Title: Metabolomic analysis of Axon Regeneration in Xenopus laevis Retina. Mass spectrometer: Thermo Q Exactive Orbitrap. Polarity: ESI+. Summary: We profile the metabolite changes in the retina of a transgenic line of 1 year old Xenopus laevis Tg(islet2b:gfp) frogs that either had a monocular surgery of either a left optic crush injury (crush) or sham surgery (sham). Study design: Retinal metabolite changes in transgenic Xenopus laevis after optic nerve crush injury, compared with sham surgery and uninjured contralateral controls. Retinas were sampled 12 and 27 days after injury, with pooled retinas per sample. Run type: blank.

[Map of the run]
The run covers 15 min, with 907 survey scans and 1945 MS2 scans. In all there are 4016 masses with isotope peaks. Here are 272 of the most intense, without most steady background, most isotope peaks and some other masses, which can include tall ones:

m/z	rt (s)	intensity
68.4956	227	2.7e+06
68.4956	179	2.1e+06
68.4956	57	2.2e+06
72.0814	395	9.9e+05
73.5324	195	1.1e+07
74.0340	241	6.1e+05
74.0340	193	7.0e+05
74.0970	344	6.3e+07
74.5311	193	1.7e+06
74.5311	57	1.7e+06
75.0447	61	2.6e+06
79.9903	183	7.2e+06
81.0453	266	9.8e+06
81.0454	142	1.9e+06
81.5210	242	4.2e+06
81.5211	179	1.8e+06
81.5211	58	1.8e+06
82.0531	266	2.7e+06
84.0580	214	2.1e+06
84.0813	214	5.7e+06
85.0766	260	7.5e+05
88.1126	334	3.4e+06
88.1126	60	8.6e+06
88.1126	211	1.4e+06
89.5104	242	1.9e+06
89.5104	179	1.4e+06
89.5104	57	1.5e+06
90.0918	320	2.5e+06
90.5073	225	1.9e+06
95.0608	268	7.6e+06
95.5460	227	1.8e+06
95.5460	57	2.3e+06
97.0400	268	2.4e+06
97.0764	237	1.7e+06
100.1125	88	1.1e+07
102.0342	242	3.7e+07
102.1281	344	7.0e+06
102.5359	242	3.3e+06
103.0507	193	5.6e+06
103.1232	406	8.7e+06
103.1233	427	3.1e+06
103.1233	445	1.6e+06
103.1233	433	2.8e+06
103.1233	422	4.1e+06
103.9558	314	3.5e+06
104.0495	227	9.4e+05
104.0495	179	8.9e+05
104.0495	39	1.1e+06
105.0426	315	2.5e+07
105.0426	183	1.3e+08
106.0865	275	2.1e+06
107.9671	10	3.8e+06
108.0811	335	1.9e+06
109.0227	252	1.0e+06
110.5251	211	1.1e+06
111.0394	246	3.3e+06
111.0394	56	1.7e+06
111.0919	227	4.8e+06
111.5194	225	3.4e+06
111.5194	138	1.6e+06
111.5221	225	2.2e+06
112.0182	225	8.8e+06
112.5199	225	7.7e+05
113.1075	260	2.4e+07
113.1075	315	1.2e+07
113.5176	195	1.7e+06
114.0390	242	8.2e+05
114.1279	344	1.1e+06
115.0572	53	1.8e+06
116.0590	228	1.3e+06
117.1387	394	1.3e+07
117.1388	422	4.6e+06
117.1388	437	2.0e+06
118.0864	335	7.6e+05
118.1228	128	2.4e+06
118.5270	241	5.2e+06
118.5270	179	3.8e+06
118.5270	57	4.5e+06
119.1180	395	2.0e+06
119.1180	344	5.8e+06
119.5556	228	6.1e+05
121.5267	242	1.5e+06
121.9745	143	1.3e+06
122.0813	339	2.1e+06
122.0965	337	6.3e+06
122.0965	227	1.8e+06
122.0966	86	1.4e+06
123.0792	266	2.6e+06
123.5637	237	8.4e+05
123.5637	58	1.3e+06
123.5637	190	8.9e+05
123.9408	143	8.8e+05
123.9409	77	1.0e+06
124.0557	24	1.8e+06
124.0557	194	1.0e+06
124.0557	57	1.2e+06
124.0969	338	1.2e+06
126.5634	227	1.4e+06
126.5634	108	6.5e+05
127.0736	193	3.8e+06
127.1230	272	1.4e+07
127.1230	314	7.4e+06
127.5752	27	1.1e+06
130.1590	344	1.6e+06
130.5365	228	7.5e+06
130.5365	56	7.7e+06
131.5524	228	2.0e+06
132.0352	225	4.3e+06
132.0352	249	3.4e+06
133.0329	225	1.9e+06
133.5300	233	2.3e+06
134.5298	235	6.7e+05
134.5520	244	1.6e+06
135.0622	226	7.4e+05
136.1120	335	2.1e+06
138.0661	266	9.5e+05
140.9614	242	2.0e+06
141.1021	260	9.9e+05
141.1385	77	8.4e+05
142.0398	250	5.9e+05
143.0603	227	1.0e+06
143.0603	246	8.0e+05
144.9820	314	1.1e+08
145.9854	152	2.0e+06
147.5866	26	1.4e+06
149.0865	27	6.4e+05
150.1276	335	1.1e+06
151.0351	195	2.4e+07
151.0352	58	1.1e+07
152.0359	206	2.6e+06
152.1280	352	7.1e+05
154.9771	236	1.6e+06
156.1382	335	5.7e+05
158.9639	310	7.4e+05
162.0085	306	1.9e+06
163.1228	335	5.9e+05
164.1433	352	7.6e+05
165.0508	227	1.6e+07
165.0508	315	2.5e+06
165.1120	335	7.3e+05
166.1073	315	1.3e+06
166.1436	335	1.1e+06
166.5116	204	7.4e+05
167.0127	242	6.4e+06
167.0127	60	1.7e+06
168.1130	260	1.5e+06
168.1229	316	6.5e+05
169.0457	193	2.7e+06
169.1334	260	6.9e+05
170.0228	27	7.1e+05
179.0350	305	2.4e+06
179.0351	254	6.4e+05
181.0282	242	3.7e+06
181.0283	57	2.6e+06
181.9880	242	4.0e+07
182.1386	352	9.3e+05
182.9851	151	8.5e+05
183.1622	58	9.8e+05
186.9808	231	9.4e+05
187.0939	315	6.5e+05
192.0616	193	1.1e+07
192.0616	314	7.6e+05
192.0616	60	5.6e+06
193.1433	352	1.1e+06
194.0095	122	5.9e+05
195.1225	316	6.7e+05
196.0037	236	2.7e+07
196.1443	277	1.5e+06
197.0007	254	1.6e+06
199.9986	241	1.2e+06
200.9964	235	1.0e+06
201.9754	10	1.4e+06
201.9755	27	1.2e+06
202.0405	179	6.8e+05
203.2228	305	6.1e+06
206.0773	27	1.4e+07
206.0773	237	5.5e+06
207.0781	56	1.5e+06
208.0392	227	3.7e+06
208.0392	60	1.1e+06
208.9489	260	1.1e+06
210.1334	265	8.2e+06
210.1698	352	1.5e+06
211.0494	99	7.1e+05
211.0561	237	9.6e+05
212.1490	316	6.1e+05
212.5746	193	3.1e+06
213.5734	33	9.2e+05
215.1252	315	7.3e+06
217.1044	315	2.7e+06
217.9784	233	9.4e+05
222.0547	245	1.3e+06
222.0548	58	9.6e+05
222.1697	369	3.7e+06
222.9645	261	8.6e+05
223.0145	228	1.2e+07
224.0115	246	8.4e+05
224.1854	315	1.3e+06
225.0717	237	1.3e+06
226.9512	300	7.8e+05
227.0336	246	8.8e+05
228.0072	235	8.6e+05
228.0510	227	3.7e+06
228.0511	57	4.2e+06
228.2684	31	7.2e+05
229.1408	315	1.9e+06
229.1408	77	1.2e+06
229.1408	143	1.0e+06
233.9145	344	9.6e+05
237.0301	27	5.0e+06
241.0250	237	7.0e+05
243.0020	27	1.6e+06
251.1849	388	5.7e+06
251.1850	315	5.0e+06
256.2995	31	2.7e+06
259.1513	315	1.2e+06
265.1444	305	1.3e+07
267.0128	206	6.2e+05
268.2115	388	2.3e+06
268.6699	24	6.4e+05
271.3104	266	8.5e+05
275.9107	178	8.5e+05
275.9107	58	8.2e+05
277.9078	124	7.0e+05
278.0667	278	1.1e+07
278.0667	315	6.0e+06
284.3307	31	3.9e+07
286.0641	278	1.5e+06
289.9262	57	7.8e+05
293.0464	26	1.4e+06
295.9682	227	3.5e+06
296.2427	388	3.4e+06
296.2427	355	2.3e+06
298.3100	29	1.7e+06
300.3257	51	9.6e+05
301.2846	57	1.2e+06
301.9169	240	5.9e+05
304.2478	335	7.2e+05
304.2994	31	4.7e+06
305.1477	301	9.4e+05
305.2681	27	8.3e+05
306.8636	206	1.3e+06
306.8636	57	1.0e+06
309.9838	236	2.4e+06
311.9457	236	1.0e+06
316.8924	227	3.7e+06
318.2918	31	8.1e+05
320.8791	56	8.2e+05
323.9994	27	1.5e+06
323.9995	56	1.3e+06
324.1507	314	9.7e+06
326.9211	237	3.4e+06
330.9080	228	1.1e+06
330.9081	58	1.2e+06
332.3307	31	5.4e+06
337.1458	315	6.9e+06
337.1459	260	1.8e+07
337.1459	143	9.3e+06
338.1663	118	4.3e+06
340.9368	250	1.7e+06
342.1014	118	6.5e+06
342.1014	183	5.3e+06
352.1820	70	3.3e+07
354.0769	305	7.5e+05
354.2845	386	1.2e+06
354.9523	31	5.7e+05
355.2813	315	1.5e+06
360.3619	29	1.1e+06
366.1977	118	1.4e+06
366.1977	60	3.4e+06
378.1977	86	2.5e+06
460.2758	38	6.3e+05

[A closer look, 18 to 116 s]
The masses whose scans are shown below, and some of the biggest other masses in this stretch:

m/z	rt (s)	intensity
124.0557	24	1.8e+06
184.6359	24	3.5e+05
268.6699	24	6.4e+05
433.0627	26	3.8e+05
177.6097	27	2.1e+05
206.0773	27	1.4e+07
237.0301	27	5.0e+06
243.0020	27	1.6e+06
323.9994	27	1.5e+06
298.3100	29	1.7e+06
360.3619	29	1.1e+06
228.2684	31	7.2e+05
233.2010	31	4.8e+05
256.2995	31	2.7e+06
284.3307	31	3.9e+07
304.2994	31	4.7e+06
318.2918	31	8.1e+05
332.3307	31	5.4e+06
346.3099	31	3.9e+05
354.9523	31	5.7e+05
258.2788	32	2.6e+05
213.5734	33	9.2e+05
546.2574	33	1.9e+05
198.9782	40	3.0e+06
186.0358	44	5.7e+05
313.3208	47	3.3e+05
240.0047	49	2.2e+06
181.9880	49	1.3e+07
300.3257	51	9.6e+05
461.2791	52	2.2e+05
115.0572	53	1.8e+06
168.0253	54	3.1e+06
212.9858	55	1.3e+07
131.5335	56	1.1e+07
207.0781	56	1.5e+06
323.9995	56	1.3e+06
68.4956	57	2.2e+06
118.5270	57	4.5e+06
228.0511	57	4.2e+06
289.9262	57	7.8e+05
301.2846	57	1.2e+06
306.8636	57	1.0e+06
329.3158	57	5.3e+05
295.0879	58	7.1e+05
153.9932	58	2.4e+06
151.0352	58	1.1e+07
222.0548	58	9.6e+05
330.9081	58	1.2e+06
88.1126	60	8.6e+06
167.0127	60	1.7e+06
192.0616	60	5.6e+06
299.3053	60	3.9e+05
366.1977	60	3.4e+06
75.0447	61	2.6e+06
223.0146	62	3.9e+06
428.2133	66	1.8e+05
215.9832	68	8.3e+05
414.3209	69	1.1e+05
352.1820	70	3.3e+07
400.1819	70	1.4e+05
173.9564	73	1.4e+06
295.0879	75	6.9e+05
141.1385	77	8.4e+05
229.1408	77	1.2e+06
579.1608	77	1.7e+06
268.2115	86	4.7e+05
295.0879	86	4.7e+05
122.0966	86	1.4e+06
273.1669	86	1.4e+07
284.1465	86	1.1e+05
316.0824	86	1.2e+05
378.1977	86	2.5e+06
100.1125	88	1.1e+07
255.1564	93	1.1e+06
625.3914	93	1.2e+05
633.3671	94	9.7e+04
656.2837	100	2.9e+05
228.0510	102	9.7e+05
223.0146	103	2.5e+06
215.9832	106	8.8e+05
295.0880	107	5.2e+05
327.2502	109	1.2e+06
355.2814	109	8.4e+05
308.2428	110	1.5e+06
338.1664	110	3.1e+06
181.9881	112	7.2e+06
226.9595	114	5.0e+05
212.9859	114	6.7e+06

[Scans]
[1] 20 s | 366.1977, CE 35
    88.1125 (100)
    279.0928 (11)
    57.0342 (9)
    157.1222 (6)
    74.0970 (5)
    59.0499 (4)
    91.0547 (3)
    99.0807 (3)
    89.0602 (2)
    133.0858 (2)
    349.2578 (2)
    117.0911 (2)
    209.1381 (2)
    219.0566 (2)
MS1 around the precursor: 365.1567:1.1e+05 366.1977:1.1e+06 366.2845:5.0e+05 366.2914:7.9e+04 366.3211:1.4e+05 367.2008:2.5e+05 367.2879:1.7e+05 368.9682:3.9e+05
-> Fragments with one fitting formula: 157.1222 C9H17O2+, 88.1125 C5H14N+. No formula scored well. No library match.

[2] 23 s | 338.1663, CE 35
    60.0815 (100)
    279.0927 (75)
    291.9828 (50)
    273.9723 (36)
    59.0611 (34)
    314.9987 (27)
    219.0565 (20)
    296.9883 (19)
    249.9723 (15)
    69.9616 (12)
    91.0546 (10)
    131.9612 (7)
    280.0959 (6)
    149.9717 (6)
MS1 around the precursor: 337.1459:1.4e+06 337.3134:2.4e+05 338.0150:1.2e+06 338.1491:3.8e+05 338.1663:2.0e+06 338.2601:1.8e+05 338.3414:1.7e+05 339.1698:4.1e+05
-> Neutral losses: C3H9N to 279.0927. Fragments with one fitting formula: 91.0546 C7H7+. No formula scored well. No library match. The spectrum may be mixed.

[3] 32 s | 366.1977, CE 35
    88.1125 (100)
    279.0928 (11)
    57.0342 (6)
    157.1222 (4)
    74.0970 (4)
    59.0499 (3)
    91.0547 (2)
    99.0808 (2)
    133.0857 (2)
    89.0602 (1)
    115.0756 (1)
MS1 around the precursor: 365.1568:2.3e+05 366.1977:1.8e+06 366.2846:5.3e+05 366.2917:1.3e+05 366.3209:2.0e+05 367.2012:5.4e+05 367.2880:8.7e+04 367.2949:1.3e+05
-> Fragments with one fitting formula: 88.1125 C5H14N+. No formula scored well. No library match.

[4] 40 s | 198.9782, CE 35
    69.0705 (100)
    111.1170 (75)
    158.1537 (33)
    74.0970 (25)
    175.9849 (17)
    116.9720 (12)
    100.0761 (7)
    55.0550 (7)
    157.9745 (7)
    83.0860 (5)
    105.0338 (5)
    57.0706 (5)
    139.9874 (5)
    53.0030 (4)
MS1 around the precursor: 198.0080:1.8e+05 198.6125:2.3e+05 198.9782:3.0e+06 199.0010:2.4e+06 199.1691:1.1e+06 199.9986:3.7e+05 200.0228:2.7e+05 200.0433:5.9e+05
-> No formula scored well. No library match. The spectrum may be mixed.

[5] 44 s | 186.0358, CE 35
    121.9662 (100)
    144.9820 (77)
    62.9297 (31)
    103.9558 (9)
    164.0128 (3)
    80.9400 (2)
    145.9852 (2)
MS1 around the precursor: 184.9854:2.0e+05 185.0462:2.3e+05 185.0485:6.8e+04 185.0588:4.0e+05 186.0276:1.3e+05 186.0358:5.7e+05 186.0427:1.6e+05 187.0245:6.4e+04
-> Likely inorganic or metal-containing ion.

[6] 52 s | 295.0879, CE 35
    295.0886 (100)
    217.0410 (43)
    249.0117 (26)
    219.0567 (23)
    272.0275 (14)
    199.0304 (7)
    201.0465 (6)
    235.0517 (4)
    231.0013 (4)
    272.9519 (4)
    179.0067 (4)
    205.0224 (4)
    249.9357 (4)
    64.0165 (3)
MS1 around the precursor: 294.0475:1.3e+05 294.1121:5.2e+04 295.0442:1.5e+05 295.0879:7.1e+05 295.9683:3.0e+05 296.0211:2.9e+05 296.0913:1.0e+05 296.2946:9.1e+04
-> C18H16O2P+; most likely C18H15O2P as [M+H]+. No structure assigned.
Assigned peaks:
  217.0410 C12H10O2P+
  219.0567 C12H12O2P+
  295.0886 C18H16O2P+ precursor
Chance of each structure for C18H15O2P [M+H]+:
  0.37 O=P(c1ccccc1)(c1ccccc1)c1ccccc1O
  0.04 Phenol, 4-(diphenylphosphinyl)-, O=P(c1ccccc1)(c1ccccc1)c1ccc(O)cc1
  0.03 c1ccc(P2(c3ccccc3)(c3ccccc3)OO2)cc1
  0.56 not listed

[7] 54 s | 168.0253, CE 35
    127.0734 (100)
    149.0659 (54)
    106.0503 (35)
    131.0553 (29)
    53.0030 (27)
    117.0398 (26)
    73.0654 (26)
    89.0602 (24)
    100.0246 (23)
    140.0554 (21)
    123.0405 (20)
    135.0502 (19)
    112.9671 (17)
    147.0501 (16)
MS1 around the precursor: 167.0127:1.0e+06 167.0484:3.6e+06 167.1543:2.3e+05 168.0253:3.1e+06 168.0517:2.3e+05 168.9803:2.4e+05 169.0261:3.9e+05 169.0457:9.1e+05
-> No formula scored well. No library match.

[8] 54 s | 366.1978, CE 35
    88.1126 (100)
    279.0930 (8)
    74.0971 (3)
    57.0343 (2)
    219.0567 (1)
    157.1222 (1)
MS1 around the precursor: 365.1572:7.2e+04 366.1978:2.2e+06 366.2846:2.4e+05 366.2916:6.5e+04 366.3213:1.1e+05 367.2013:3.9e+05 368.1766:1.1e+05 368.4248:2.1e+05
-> Fragments with one fitting formula: 88.1126 C5H14N+. Ranked ion formulas (unconfirmed): C22H25FN3O+, score 0.10. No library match.

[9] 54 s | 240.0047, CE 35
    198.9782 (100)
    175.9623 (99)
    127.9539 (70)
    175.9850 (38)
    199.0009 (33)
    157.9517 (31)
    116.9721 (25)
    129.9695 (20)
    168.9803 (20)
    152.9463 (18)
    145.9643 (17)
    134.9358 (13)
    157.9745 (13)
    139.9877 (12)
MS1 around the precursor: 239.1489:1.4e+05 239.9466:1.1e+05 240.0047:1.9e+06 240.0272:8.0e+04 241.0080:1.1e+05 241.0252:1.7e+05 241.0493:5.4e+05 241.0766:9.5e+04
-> Likely inorganic or metal-containing ion.

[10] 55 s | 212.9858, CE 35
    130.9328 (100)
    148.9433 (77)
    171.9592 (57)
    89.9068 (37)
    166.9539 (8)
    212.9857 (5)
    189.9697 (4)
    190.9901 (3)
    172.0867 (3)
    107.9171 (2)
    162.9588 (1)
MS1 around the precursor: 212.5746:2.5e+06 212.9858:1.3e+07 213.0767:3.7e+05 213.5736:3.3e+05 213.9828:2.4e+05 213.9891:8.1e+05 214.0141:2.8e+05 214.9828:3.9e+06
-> Likely inorganic or metal-containing ion.

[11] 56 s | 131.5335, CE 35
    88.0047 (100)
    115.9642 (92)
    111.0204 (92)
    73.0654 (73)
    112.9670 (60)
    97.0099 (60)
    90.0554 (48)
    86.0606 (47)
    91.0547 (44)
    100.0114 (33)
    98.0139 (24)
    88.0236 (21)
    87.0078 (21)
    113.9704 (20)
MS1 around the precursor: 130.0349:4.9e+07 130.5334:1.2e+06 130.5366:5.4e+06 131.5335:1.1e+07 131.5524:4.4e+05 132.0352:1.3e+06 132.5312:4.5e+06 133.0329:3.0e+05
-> No formula scored well. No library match.

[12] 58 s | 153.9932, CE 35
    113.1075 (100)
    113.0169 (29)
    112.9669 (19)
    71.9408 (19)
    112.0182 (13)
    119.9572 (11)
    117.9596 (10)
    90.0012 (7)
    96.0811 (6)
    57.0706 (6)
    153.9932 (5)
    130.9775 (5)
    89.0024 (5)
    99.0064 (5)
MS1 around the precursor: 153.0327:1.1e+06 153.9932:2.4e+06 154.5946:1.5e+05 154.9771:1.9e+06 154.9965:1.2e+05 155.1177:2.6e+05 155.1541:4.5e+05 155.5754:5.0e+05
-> No formula scored well. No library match.

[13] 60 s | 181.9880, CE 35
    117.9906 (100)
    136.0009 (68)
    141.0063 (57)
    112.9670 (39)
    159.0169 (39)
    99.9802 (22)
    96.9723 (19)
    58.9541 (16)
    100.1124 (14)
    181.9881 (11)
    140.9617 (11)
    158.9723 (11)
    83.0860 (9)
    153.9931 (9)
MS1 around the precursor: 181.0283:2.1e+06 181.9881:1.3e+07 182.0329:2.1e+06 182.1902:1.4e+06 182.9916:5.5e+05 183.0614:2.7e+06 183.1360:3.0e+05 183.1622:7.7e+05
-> No formula scored well. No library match.

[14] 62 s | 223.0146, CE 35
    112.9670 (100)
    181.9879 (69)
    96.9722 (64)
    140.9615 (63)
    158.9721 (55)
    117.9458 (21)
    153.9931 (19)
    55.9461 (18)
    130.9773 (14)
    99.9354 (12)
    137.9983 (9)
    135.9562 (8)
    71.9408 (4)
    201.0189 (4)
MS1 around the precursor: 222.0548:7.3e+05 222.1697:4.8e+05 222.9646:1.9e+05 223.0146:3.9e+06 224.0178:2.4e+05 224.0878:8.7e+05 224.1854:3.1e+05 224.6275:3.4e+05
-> Likely inorganic or metal-containing ion.

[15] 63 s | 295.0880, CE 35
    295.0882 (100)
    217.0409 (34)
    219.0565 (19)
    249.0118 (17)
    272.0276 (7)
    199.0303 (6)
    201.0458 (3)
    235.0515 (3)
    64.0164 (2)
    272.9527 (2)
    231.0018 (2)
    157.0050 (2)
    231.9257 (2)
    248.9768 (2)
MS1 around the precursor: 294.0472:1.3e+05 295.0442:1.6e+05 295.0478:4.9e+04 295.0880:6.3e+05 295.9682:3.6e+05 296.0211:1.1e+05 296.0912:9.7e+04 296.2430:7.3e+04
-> C18H16O2P+; most likely C18H15O2P as [M+H]+. No structure assigned. Class: Benzene and substituted derivatives.
Assigned peaks:
  217.0409 C12H10O2P+
  219.0565 C12H12O2P+
  295.0882 C18H16O2P+ precursor
Chance of each structure for C18H15O2P [M+H]+:
  0.37 O=P(c1ccccc1)(c1ccccc1)c1ccccc1O
  0.04 Phenol, 4-(diphenylphosphinyl)-, O=P(c1ccccc1)(c1ccccc1)c1ccc(O)cc1
  0.03 c1ccc(P2(c3ccccc3)(c3ccccc3)OO2)cc1
  0.56 not listed

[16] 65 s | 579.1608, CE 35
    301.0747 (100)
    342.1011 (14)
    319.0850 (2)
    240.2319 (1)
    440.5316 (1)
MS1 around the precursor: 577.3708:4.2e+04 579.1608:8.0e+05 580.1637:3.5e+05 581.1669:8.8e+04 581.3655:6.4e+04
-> Best ion formula, uncertain: C36H30NaO2P2+.

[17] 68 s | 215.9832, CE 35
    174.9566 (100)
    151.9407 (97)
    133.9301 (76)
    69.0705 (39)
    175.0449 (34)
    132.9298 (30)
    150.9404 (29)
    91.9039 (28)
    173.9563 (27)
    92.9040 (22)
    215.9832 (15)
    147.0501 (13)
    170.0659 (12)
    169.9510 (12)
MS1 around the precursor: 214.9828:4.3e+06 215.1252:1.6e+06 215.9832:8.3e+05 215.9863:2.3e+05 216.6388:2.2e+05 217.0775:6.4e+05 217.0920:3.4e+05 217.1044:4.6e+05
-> Likely inorganic or metal-containing ion. The spectrum may be mixed.

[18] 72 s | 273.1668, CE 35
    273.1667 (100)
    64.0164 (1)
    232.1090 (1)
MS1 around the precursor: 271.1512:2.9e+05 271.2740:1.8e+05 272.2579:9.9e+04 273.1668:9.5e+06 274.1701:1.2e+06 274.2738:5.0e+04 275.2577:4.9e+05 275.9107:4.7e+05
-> C12H26NaO5+; most likely C12H26O5 as [M+Na]+. No structure assigned. Another ion of the same compound would help confirm this.

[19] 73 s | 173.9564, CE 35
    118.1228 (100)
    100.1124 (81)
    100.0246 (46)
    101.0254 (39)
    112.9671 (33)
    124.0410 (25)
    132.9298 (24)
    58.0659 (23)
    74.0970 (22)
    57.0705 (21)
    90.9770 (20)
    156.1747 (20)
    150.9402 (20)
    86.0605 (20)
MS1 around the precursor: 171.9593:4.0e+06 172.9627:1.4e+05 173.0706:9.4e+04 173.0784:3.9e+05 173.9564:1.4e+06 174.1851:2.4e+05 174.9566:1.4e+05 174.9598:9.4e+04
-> No formula scored well. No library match.

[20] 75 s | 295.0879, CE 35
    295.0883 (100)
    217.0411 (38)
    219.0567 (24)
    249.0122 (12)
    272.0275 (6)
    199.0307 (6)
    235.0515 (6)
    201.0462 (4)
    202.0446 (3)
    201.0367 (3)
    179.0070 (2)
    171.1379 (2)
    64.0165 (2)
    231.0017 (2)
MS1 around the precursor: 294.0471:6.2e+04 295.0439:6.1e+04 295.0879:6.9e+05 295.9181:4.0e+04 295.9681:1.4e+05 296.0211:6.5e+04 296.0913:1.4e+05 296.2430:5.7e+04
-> C18H16O2P+; most likely C18H15O2P as [M+H]+. No structure assigned.
Assigned peaks:
  217.0411 C12H10O2P+
  219.0567 C12H12O2P+
  295.0883 C18H16O2P+ precursor
Chance of each structure for C18H15O2P [M+H]+:
  0.37 O=P(c1ccccc1)(c1ccccc1)c1ccccc1O
  0.04 Phenol, 4-(diphenylphosphinyl)-, O=P(c1ccccc1)(c1ccccc1)c1ccc(O)cc1
  0.03 c1ccc(P2(c3ccccc3)(c3ccccc3)OO2)cc1
  0.56 not listed

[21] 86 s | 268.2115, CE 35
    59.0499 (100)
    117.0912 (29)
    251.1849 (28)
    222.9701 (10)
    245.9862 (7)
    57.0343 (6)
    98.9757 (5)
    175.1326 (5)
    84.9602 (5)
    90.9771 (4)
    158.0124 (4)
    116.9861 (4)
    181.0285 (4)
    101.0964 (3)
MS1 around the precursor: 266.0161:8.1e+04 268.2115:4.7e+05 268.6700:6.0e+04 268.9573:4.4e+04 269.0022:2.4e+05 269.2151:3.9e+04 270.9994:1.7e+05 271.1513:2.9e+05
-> C12H30NO5+; most likely C12H26O5 as [M+NH4]+. No structure assigned.
Assigned peaks:
  57.0343 C3H5O+
  59.0499 C3H7O+
  117.0912 C6H13O2+
  175.1326 C9H19O3+
  251.1849 C12H27O5+
Chance of each structure for C12H26O5 [M+NH4]+:
  0.30 Tetrapropylene glycol, CC(O)COC(C)COC(C)COC(C)CO
  0.26 3-[3-[3-(3-hydroxypropoxy)propoxy]propoxy]propan-1-ol, OCCCOCCCOCCCOCCCO
  0.04 CC(O)COCC(C)OC(C)COCC(C)O
  0.40 not listed

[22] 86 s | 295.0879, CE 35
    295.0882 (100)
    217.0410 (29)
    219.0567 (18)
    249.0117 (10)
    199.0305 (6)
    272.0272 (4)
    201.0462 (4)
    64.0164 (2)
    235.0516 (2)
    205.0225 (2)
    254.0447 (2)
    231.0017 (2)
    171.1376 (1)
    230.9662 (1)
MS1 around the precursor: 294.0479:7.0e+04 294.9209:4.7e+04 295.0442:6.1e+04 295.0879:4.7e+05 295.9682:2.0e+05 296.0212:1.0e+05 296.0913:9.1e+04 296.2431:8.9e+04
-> C18H16O2P+; most likely C18H15O2P as [M+H]+. No structure assigned.
Assigned peaks:
  217.0410 C12H10O2P+
  219.0567 C12H12O2P+
  295.0882 C18H16O2P+ precursor
Chance of each structure for C18H15O2P [M+H]+:
  0.37 O=P(c1ccccc1)(c1ccccc1)c1ccccc1O
  0.04 Phenol, 4-(diphenylphosphinyl)-, O=P(c1ccccc1)(c1ccccc1)c1ccc(O)cc1
  0.03 c1ccc(P2(c3ccccc3)(c3ccccc3)OO2)cc1
  0.56 not listed

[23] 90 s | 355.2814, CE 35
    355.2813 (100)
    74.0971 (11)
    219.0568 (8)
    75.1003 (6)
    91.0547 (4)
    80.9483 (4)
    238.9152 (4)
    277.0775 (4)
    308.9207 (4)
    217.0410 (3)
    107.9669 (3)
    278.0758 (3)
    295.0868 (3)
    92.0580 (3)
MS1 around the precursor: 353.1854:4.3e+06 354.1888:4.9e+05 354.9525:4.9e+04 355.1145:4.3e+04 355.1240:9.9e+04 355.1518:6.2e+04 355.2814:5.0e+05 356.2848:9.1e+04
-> Best ion formula, uncertain: C19H40NaO4+. Another ion of the same compound would help confirm this.

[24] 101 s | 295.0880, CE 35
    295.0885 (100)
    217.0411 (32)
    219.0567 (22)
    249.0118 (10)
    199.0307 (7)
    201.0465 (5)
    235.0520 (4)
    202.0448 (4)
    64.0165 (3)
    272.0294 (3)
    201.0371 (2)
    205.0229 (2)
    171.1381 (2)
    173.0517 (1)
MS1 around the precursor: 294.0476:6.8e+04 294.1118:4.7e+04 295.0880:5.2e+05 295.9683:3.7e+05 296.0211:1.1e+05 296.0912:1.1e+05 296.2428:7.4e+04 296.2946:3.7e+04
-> C18H16O2P+; most likely C18H15O2P as [M+H]+. No structure assigned.
Assigned peaks:
  217.0411 C12H10O2P+
  219.0567 C12H12O2P+
  295.0885 C18H16O2P+ precursor
Chance of each structure for C18H15O2P [M+H]+:
  0.37 O=P(c1ccccc1)(c1ccccc1)c1ccccc1O
  0.04 Phenol, 4-(diphenylphosphinyl)-, O=P(c1ccccc1)(c1ccccc1)c1ccc(O)cc1
  0.03 c1ccc(P2(c3ccccc3)(c3ccccc3)OO2)cc1
  0.56 not listed

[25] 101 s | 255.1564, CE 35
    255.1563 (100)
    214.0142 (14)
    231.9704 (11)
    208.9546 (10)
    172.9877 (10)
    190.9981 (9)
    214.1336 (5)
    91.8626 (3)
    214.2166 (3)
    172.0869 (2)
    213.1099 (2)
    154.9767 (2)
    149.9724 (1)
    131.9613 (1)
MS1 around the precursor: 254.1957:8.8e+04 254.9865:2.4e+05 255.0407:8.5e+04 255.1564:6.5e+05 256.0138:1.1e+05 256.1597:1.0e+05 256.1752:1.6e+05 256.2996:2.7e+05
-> The ion is C12H24NaO4+. Another ion of the same compound would help confirm this.

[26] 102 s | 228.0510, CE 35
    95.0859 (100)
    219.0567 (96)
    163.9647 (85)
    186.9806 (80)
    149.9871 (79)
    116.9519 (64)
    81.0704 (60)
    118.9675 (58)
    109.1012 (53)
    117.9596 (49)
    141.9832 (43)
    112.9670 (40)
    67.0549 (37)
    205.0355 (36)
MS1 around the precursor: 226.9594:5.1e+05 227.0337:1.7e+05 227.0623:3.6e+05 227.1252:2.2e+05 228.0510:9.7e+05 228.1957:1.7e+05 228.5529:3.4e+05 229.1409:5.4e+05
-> No formula scored well. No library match.

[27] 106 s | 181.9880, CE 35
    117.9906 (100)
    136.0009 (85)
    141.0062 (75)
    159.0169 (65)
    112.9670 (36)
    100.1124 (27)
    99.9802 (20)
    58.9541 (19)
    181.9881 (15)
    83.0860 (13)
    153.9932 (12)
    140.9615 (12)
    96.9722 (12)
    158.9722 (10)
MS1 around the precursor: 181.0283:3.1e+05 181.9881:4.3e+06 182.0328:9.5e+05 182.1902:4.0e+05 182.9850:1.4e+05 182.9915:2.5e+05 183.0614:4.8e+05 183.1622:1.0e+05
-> Neutral losses: CO to 153.9932. No formula scored well. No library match.

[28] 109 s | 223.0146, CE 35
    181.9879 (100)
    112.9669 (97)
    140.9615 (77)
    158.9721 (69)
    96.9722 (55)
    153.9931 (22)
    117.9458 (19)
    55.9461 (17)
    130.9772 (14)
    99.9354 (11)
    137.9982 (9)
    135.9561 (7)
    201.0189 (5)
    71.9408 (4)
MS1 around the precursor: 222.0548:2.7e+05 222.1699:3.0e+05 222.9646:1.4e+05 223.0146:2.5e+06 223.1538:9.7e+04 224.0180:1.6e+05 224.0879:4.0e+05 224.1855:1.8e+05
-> Likely inorganic or metal-containing ion.

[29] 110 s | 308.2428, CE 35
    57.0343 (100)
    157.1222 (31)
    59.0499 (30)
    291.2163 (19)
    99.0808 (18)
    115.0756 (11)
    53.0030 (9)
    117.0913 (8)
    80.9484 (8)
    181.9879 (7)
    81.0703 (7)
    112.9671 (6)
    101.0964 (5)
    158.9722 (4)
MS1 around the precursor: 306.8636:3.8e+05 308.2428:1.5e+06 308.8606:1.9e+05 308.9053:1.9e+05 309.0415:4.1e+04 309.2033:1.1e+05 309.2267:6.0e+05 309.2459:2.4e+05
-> C15H34NO5+; most likely C15H30O5 as [M+NH4]+. No structure assigned.
Assigned peaks:
  53.0030 C3HO+
  57.0343 C3H5O+
  59.0499 C3H7O+
  81.0703 C6H9+
  99.0808 C6H11O+
  101.0964 C6H13O+
  115.0756 C6H11O2+
  117.0913 C6H13O2+
  157.1222 C9H17O2+
  291.2163 C15H31O5+
Chance of each structure for C15H30O5 [M+NH4]+:
  0.43 C=CCOCC(C)OCC(C)OCC(C)OCC(C)O
  0.09 2-[2-[2-(2-prop-2-enoxypropoxy)propoxy]propoxy]propan-1-ol, C=CCOC(C)COC(C)COC(C)COC(C)CO
  0.03 CC1COC(C)COC(C)COC(C)COC(C)CO1 (in silico)
  0.45 not listed

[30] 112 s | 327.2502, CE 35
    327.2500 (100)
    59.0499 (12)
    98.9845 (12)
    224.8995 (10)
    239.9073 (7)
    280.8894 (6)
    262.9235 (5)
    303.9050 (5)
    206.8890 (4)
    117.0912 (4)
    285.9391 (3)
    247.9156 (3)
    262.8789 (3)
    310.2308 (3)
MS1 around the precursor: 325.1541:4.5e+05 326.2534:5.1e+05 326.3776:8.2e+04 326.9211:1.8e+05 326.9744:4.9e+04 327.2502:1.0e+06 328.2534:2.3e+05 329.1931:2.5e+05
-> Fragments with one fitting formula: 117.0912 C6H13O2+. No formula scored well. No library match.

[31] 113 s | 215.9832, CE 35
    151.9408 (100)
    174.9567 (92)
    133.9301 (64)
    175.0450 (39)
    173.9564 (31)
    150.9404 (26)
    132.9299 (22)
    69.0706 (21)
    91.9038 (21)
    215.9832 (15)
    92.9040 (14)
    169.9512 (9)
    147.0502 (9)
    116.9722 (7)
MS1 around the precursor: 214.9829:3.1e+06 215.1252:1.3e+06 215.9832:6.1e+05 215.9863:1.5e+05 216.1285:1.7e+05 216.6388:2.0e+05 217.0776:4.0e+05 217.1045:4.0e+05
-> Likely inorganic or metal-containing ion. The spectrum may be mixed.

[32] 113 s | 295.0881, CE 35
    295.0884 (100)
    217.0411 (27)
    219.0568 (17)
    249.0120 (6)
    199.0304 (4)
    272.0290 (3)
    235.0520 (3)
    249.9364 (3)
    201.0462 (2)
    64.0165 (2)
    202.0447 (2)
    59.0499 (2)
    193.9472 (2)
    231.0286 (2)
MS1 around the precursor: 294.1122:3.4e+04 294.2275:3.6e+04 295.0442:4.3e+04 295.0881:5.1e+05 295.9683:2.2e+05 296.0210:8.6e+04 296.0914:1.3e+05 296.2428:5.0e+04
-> C18H16O2P+; most likely C18H15O2P as [M+H]+. No structure assigned. Class: Benzene and substituted derivatives.
Assigned peaks:
  217.0411 C12H10O2P+
  219.0568 C12H12O2P+
  295.0884 C18H16O2P+ precursor
Chance of each structure for C18H15O2P [M+H]+:
  0.37 O=P(c1ccccc1)(c1ccccc1)c1ccccc1O
  0.04 Phenol, 4-(diphenylphosphinyl)-, O=P(c1ccccc1)(c1ccccc1)c1ccc(O)cc1
  0.03 c1ccc(P2(c3ccccc3)(c3ccccc3)OO2)cc1
  0.56 not listed

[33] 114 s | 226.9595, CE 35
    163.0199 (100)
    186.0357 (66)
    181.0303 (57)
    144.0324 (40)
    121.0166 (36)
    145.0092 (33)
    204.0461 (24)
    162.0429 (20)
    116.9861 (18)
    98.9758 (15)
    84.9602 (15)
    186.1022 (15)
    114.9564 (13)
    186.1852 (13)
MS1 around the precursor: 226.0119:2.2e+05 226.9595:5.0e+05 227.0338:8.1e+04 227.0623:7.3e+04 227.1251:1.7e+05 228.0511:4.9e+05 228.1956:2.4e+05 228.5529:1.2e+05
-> No formula scored well. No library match.

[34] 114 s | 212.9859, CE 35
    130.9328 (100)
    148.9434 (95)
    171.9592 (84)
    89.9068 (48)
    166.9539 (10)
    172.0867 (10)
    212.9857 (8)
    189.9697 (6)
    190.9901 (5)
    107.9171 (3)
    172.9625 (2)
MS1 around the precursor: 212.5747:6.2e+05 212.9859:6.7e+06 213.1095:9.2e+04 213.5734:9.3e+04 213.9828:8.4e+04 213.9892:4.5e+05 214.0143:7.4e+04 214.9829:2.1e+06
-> Likely inorganic or metal-containing ion.

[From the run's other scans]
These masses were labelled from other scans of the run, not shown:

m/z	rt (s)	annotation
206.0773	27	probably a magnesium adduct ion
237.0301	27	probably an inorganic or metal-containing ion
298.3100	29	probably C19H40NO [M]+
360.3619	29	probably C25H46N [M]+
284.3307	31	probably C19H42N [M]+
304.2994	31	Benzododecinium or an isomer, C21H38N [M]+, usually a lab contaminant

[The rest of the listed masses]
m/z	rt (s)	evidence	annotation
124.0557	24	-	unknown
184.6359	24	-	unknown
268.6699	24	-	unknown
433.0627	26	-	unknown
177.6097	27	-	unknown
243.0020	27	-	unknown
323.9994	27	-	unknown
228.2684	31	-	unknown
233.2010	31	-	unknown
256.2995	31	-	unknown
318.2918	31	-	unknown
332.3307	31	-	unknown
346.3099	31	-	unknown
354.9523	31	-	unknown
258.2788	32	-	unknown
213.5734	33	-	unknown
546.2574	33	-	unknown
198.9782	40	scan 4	unknown
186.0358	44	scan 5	probably an inorganic or metal-containing ion
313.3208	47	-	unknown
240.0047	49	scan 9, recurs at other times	probably an inorganic or metal-containing ion (perhaps background, or a peak's tail)
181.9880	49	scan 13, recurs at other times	unknown (perhaps background, or a peak's tail)
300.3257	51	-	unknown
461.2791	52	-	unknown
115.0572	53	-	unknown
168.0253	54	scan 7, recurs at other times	unknown (perhaps background, or a peak's tail)
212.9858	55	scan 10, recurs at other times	probably an inorganic or metal-containing ion (perhaps background, or a peak's tail)
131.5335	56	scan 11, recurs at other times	unknown (perhaps background, or a peak's tail)
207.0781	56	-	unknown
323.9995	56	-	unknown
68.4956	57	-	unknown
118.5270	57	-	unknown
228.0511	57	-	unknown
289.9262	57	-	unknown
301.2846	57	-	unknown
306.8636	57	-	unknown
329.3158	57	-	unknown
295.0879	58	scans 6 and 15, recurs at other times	probably C18H15O2P [M+H]+ (perhaps background, or a peak's tail)
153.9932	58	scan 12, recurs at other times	unknown (perhaps background, or a peak's tail)
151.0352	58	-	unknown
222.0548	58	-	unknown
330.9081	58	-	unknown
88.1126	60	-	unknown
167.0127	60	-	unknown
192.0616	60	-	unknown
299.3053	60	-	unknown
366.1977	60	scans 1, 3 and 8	unknown
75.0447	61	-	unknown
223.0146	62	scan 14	probably an inorganic or metal-containing ion
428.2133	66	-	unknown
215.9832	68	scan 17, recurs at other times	probably an inorganic or metal-containing ion (perhaps background, or a peak's tail)
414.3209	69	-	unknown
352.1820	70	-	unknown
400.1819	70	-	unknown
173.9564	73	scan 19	unknown
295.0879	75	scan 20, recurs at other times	probably C18H15O2P [M+H]+ (perhaps background, or a peak's tail)
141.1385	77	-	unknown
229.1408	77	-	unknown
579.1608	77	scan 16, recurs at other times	tentatively C36H30NaO2P2+ (perhaps background, or a peak's tail)
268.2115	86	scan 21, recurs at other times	probably C12H26O5 [M+NH4]+ (perhaps background, or a peak's tail)
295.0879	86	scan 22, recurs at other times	probably C18H15O2P [M+H]+ (perhaps background, or a peak's tail)
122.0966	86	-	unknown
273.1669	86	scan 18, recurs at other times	probably C12H26O5 [M+Na]+ (perhaps background, or a peak's tail)
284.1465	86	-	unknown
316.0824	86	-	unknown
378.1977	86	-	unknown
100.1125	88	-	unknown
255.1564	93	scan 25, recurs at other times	probably C12H24NaO4+ (perhaps background, or a peak's tail)
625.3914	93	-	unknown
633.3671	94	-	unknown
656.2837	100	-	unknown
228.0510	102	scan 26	unknown
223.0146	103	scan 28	probably an inorganic or metal-containing ion
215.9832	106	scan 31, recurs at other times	probably an inorganic or metal-containing ion (perhaps background, or a peak's tail)
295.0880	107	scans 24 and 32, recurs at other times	probably C18H15O2P [M+H]+ (perhaps background, or a peak's tail)
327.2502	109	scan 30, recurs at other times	unknown (perhaps background, or a peak's tail)
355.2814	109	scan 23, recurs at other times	tentatively C19H40NaO4+ (perhaps background, or a peak's tail)
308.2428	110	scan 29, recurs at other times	probably C15H30O5 [M+NH4]+ (perhaps background, or a peak's tail)
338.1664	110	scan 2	unknown
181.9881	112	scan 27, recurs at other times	unknown (perhaps background, or a peak's tail)
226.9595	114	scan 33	unknown
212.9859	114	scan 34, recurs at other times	probably an inorganic or metal-containing ion (perhaps background, or a peak's tail)